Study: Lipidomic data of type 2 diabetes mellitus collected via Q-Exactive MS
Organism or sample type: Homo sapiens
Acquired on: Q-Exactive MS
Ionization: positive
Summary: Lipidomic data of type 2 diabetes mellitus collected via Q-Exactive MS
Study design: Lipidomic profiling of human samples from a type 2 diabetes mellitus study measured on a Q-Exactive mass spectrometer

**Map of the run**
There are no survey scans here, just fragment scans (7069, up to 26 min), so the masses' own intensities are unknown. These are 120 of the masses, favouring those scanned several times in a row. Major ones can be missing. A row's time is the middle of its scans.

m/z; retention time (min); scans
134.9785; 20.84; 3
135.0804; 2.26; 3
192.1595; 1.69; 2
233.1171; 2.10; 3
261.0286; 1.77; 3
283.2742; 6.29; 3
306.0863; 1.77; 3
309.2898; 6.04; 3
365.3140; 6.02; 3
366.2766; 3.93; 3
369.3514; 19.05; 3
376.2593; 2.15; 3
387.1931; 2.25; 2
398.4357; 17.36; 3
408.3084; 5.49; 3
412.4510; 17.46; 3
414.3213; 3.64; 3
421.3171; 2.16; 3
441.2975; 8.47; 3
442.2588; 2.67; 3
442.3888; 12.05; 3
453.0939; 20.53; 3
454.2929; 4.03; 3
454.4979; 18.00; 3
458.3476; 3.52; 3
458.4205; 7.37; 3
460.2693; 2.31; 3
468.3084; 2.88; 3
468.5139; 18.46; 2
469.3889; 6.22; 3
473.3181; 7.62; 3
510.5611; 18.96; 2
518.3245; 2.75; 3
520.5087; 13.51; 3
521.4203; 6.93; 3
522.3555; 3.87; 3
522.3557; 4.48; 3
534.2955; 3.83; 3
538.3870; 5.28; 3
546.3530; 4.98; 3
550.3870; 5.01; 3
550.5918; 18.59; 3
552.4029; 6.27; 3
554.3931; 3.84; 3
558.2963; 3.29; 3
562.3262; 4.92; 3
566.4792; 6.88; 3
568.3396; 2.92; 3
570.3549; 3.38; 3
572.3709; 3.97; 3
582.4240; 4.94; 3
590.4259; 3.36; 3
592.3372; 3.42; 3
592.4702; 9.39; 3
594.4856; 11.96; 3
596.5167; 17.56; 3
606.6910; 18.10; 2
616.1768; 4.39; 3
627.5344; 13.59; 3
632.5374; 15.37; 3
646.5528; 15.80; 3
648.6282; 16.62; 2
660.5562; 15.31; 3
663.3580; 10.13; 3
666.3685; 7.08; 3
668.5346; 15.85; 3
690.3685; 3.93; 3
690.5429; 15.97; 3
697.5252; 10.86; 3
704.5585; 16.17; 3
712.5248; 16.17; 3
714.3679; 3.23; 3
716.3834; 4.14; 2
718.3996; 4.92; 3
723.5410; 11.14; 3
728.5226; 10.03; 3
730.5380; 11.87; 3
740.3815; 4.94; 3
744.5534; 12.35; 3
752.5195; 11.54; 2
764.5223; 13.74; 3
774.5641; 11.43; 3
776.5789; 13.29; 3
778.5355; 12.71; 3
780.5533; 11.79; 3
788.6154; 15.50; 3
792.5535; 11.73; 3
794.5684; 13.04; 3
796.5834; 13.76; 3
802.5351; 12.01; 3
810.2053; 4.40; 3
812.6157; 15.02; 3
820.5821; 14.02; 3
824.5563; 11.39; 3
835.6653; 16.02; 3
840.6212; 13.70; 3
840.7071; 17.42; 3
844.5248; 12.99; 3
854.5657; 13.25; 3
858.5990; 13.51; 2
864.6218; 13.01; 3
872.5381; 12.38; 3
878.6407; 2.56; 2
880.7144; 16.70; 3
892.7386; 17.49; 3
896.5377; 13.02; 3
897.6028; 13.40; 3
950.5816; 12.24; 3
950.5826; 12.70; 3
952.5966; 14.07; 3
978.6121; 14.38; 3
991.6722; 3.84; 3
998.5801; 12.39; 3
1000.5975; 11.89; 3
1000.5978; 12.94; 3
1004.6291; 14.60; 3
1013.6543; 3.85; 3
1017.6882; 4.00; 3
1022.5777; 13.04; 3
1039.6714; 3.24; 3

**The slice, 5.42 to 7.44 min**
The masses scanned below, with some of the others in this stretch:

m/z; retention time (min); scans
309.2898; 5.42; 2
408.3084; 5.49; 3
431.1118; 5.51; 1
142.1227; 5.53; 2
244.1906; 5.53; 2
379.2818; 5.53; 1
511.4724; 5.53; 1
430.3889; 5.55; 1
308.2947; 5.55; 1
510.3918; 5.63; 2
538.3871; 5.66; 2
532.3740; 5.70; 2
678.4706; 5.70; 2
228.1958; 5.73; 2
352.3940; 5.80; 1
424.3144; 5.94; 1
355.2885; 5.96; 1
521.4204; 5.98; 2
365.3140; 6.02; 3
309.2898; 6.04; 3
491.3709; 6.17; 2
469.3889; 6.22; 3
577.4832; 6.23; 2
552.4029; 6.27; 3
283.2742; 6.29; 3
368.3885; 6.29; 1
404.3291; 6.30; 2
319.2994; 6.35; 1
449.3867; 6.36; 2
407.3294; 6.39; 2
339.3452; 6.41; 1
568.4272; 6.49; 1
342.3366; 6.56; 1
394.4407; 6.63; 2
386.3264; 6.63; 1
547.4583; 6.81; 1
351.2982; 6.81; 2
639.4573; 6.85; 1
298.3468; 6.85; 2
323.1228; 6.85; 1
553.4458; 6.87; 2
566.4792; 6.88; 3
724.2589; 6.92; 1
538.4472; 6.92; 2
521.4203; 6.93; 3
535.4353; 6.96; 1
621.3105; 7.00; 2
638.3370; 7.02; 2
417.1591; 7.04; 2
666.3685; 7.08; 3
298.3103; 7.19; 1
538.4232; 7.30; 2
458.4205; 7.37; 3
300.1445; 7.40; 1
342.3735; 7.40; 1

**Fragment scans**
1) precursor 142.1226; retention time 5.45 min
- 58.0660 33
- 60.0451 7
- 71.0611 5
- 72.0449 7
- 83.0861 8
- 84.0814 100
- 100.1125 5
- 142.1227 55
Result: Ion C8H16NO+, likely [M+H]+ of C8H15NO; structure open. Confidence 0.72.
Assigned peaks:
- 58.0660: C3H8N+ loss of C5H8O
- 60.0451: C2H6NO+ loss of C6H10
- 72.0449: C3H6NO+ loss of C5H10
- 83.0861: C6H11+ loss of C2H5NO
- 84.0814: C5H10N+ loss of C3H6O
- 100.1125: C6H14N+ loss of C2H2O
- 142.1227: precursor

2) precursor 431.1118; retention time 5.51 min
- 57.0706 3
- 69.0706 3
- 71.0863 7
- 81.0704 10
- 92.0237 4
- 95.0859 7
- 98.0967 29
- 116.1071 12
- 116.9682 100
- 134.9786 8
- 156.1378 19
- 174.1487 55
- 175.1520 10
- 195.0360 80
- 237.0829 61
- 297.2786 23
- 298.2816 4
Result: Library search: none. No confident formula. By mass alone: 116.1071 C6H14NO+, 98.0967 C6H12N+, 95.0859 C7H11+, 81.0704 C6H9+, 71.0863 C5H11+.

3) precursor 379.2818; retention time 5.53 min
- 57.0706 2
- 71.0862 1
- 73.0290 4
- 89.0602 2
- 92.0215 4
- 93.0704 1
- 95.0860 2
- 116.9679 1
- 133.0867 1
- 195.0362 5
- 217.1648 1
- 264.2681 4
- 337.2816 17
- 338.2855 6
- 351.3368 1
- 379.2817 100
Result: Best ion formula, uncertain: C21H40NaO4+. This ion alone may not settle the call.

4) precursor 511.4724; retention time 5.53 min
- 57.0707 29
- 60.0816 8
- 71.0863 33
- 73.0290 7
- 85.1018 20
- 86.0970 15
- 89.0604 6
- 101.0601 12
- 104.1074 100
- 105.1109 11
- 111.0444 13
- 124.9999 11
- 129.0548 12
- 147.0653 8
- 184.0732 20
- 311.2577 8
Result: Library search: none. No confident formula. By mass alone: 129.0548 C6H9O3+, 111.0444 C6H7O2+, 104.1074 C5H14NO+, 101.0601 C5H9O2+, 89.0604 C4H9O2+, 86.0970 C5H12N+, 85.1018 C6H13+, 73.0290 C3H5O2+, 71.0863 C5H11+. Often a marker: 104.1074 (choline); isomers are possible.

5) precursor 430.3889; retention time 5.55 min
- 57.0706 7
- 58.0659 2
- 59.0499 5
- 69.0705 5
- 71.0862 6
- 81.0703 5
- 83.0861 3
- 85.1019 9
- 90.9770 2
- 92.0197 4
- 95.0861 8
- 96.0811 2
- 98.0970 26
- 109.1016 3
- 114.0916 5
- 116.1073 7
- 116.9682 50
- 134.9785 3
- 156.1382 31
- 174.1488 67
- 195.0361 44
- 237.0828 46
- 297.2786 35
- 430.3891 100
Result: Ion C25H52NO4+, likely [M+H]+ of C25H51NO4; structure open.

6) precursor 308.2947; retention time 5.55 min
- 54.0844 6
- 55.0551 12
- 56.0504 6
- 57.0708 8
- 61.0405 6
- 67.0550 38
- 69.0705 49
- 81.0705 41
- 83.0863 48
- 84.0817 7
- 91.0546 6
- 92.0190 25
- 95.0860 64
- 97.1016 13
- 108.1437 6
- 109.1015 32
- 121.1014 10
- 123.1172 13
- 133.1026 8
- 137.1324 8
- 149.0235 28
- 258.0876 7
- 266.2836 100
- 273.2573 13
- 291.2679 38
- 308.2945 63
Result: Ion formula C20H38NO+; adduct and structure open. Confidence 0.98. Likely class: Fatty Acyls. This scan alone may not settle the call.
Assigned peaks:
- 55.0551: C4H7+
- 56.0504: C3H6N+
- 57.0708: C4H9+
- 67.0550: C5H7+
- 69.0705: C5H9+
- 81.0705: C6H9+
- 83.0863: C6H11+
- 84.0817: C5H10N+
- 91.0546: C7H7+
- 95.0860: C7H11+
- 97.1016: C7H13+
- 109.1015: C8H13+
- 121.1014: C9H13+
- 123.1172: C9H15+
- 137.1324: C10H17+
- 308.2945: precursor

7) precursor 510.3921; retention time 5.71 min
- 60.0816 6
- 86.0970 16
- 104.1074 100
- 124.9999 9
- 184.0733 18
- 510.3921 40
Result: LPC O-18:0, C26H56NO6P, [M+H]+ (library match).
Assigned peaks:
- 60.0816: C3H10N+
- 86.0970: C5H12N+
- 104.1074: C5H14NO+
- 124.9999: C2H6O4P+
- 184.0733: C5H15NO4P+
- 510.3921: precursor

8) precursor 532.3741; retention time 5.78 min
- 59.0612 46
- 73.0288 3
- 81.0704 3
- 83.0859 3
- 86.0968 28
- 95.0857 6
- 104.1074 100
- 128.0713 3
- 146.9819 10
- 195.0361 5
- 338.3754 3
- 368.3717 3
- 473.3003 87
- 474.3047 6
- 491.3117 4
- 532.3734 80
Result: Comes out with scan 7, and together they fit one molecule, C26H56NO6P, as [M+H]+ there and [M+Na]+ here. The ion is then C26H56NNaO6P+.
Assigned peaks:
- 86.0968: C5H12N+
- 95.0857: C7H11+
- 104.1074: C5H14NO+
- 146.9819: C2H5NaO4P+
- 473.3003: C23H47NaO6P+ loss of C3H9N
- 532.3734: precursor

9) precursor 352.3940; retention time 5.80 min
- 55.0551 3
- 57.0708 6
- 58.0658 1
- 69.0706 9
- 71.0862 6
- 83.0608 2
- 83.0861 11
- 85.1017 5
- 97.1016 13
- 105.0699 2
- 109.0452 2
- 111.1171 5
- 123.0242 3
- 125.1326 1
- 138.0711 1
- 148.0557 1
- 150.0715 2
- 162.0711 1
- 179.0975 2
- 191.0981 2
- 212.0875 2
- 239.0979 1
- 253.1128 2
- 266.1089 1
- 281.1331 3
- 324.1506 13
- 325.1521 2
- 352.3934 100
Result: Best ion formula, uncertain: C24H50N+. Confidence 0.61.
Assigned peaks:
- 55.0551: C4H7+
- 57.0708: C4H9+
- 58.0658: C3H8N+
- 69.0706: C5H9+
- 71.0862: C5H11+
- 83.0861: C6H11+
- 85.1017: C6H13+
- 97.1016: C7H13+
- 111.1171: C8H15+
- 125.1326: C9H17+
- 352.3934: precursor

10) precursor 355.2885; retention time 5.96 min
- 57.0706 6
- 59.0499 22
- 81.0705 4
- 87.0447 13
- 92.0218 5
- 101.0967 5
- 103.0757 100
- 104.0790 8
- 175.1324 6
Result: Ion C17H40NO6+, likely [M+NH4]+ of C17H36O6; structure open. Confidence 0.85. Likely class: Organooxygen compounds. The selected precursor is its M+1 isotope peak.

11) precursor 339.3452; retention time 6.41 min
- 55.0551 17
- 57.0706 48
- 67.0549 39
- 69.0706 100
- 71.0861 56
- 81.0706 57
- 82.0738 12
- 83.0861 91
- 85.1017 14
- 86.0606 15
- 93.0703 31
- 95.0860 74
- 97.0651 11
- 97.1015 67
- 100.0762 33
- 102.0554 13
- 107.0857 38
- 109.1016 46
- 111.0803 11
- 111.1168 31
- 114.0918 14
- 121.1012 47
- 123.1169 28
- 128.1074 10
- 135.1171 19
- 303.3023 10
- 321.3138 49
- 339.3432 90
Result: Tentatively the lipid FA 22:1 amide (C22H43NO, [M+H]+). The selected precursor is its M+1 isotope peak. Confidence 0.84.

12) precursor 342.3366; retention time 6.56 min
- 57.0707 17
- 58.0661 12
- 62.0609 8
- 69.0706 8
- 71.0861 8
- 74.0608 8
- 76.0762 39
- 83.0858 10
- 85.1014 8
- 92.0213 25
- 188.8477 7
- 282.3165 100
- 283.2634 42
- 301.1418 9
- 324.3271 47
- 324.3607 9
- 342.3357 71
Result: Ion formula C21H44NO2+; adduct and structure open. Confidence 0.99.
Assigned peaks:
- 57.0707: C4H9+
- 58.0661: C3H8N+
- 62.0609: C2H8NO+
- 69.0706: C5H9+
- 71.0861: C5H11+
- 74.0608: C3H8NO+
- 76.0762: C3H10NO+
- 83.0858: C6H11+
- 85.1014: C6H13+
- 282.3165: C19H40N+ loss of C2H4O2
- 283.2634: C18H35O2+ loss of C3H9N
- 324.3271: C21H42NO+ loss of H2O
- 342.3357: precursor

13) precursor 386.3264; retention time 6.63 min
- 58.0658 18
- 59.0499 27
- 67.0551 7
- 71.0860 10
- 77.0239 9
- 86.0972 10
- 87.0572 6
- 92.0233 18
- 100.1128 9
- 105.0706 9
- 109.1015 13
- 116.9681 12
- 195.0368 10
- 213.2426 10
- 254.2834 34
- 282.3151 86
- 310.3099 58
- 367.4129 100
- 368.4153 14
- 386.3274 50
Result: Best ion formula, uncertain: C22H44NO4+.

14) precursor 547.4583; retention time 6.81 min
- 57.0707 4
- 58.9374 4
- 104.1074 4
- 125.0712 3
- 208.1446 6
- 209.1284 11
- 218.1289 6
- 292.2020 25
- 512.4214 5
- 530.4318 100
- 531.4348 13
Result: Best ion formula, uncertain: C32H59N4O3+. Confidence 0.82.
Assigned peaks:
- 104.1074: C5H14NO+
- 208.1446: C11H18N3O+
- 209.1284: C11H17N2O2+
- 218.1289: C12H16N3O+
- 292.2020: C16H26N3O2+
- 512.4214: C32H54N3O2+ loss of H2O + NH3
- 530.4318: C32H56N3O3+ loss of NH3

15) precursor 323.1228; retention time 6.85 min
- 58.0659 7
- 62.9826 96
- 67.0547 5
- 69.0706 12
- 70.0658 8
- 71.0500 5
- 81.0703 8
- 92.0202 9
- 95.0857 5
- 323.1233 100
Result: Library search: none. No confident formula. By mass alone: 95.0857 C7H11+, 81.0703 C6H9+, 70.0658 C4H8N+, 69.0706 C5H9+, 67.0547 C5H7+.

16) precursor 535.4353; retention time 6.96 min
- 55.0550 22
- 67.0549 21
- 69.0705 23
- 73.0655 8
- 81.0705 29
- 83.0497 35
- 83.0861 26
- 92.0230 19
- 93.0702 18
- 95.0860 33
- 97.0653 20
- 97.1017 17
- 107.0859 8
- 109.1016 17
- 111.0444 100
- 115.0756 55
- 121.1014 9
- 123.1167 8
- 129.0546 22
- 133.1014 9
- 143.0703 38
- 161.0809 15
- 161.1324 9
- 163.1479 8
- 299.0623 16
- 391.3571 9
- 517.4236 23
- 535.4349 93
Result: Formula only (level 4): ion C33H59O5+; adduct uncertain.
Assigned peaks:
- 55.0550: C4H7+
- 67.0549: C5H7+
- 69.0705: C5H9+
- 73.0655: C4H9O+
- 81.0705: C6H9+
- 83.0497: C5H7O+
- 83.0861: C6H11+
- 93.0702: C7H9+
- 95.0860: C7H11+
- 97.0653: C6H9O+
- 97.1017: C7H13+
- 107.0859: C8H11+
- 109.1016: C8H13+
- 111.0444: C6H7O2+
- 115.0756: C6H11O2+
- 121.1014: C9H13+
- 123.1167: C9H15+
- 129.0546: C6H9O3+
- 133.1014: C10H13+
- 143.0703: C7H11O3+
- 161.0809: C7H13O4+
- 161.1324: C12H17+
- 163.1479: C12H19+
- 391.3571: C26H47O2+
- 535.4349: precursor

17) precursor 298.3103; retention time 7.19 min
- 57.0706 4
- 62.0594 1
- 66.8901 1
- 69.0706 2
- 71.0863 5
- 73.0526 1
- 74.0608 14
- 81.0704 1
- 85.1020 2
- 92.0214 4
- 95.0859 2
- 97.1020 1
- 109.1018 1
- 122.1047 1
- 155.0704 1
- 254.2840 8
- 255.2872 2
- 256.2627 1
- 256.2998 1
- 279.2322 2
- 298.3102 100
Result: Ion formula C19H40NO+; adduct and structure open. Confidence 1.00.
Assigned peaks:
- 57.0706: C4H9+
- 62.0594: C2H8NO+
- 69.0706: C5H9+
- 71.0863: C5H11+
- 74.0608: C3H8NO+
- 81.0704: C6H9+
- 85.1020: C6H13+
- 95.0859: C7H11+
- 97.1020: C7H13+
- 109.1018: C8H13+
- 256.2998: C17H38N+ loss of C2H2O
- 298.3102: precursor

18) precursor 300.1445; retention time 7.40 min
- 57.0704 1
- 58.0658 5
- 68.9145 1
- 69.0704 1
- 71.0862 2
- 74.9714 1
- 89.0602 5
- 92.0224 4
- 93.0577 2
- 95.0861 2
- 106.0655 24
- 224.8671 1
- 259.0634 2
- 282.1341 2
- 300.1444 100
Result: Formula only (level 4): C14H21NO6, [M+H]+.
Assigned peaks:
- 57.0704: C4H9+
- 58.0658: C3H8N+
- 69.0704: C5H9+
- 71.0862: C5H11+
- 89.0602: C4H9O2+
- 95.0861: C7H11+
- 106.0655: C7H8N+
- 282.1341: C14H20NO5+ loss of H2O
- 300.1444: precursor

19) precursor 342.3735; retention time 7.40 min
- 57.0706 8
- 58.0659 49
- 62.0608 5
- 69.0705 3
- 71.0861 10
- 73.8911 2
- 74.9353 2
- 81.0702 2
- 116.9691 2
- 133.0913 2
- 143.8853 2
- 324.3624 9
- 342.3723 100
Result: Ion formula C22H48NO+; adduct and structure open. Confidence 0.98.
Assigned peaks:
- 57.0706: C4H9+
- 58.0659: C3H8N+
- 62.0608: C2H8NO+
- 69.0705: C5H9+
- 71.0861: C5H11+
- 81.0702: C6H9+
- 324.3624: C22H46N+ loss of H2O
- 342.3723: precursor

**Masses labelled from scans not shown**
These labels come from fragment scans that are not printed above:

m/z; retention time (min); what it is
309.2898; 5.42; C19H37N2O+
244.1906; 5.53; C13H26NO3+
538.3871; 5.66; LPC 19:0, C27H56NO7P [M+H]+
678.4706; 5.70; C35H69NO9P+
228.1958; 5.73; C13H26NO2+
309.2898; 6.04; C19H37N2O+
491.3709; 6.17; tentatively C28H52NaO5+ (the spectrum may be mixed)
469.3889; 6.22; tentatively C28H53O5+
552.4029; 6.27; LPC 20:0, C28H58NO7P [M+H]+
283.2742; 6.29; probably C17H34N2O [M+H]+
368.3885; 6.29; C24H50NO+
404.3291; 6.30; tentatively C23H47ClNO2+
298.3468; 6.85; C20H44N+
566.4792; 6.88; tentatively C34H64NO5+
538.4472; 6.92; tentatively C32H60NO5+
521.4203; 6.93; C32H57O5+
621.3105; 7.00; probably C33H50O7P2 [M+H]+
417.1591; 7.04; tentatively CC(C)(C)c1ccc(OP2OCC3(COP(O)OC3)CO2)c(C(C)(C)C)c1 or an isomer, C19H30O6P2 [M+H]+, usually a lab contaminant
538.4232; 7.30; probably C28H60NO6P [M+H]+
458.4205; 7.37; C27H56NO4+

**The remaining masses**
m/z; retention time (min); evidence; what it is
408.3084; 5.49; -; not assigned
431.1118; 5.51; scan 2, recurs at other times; not assigned (perhaps background, or a peak's tail)
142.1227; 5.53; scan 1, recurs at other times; probably C8H15NO [M+H]+ (perhaps background, or a peak's tail)
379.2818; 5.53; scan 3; tentatively C21H40NaO4+
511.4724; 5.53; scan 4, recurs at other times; not assigned (perhaps background, or a peak's tail)
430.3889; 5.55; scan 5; probably C25H51NO4 [M+H]+
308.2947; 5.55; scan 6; probably C20H38NO+
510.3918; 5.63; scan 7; putatively LPC O-18:0, C26H56NO6P [M+H]+
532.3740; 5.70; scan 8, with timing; probably [M+Na]+ of the molecule that gives 510.3918 (putatively LPC O-18:0)
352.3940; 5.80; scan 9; tentatively C24H50N+
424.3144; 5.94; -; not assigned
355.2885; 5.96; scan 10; perhaps an isotope peak of C17H40NO6+
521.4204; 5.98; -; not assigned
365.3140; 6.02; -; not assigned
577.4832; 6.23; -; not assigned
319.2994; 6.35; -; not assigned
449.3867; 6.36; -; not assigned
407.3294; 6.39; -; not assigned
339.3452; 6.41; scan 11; perhaps an isotope peak of C22H44NO+
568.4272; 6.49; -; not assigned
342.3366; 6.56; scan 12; C21H44NO2+
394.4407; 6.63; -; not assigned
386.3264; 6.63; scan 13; tentatively C22H44NO4+
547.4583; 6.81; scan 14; tentatively C32H59N4O3+
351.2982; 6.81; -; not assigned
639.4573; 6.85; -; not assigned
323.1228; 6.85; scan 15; not assigned
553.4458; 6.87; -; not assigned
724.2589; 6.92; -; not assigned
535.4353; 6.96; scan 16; C33H59O5+
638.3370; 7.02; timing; probably [M+NH4]+ of the molecule that gives 621.3105 (C33H50O7P2)
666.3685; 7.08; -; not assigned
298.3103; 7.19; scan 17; C19H40NO+
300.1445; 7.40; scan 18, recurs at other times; probably C14H21NO6 [M+H]+ (perhaps background, or a peak's tail)
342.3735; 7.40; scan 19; C22H48NO+

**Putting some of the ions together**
- At 5.63 min, 2 masses probably come from one molecule, putatively LPC O-18:0 (C26H56NO6P): 510.3918 [M+H]+ and 532.3740 [M+Na]+.
- At 7.00 min, 2 masses probably come from one molecule, C33H50O7P2: 621.3105 [M+H]+ and 638.3370 [M+NH4]+.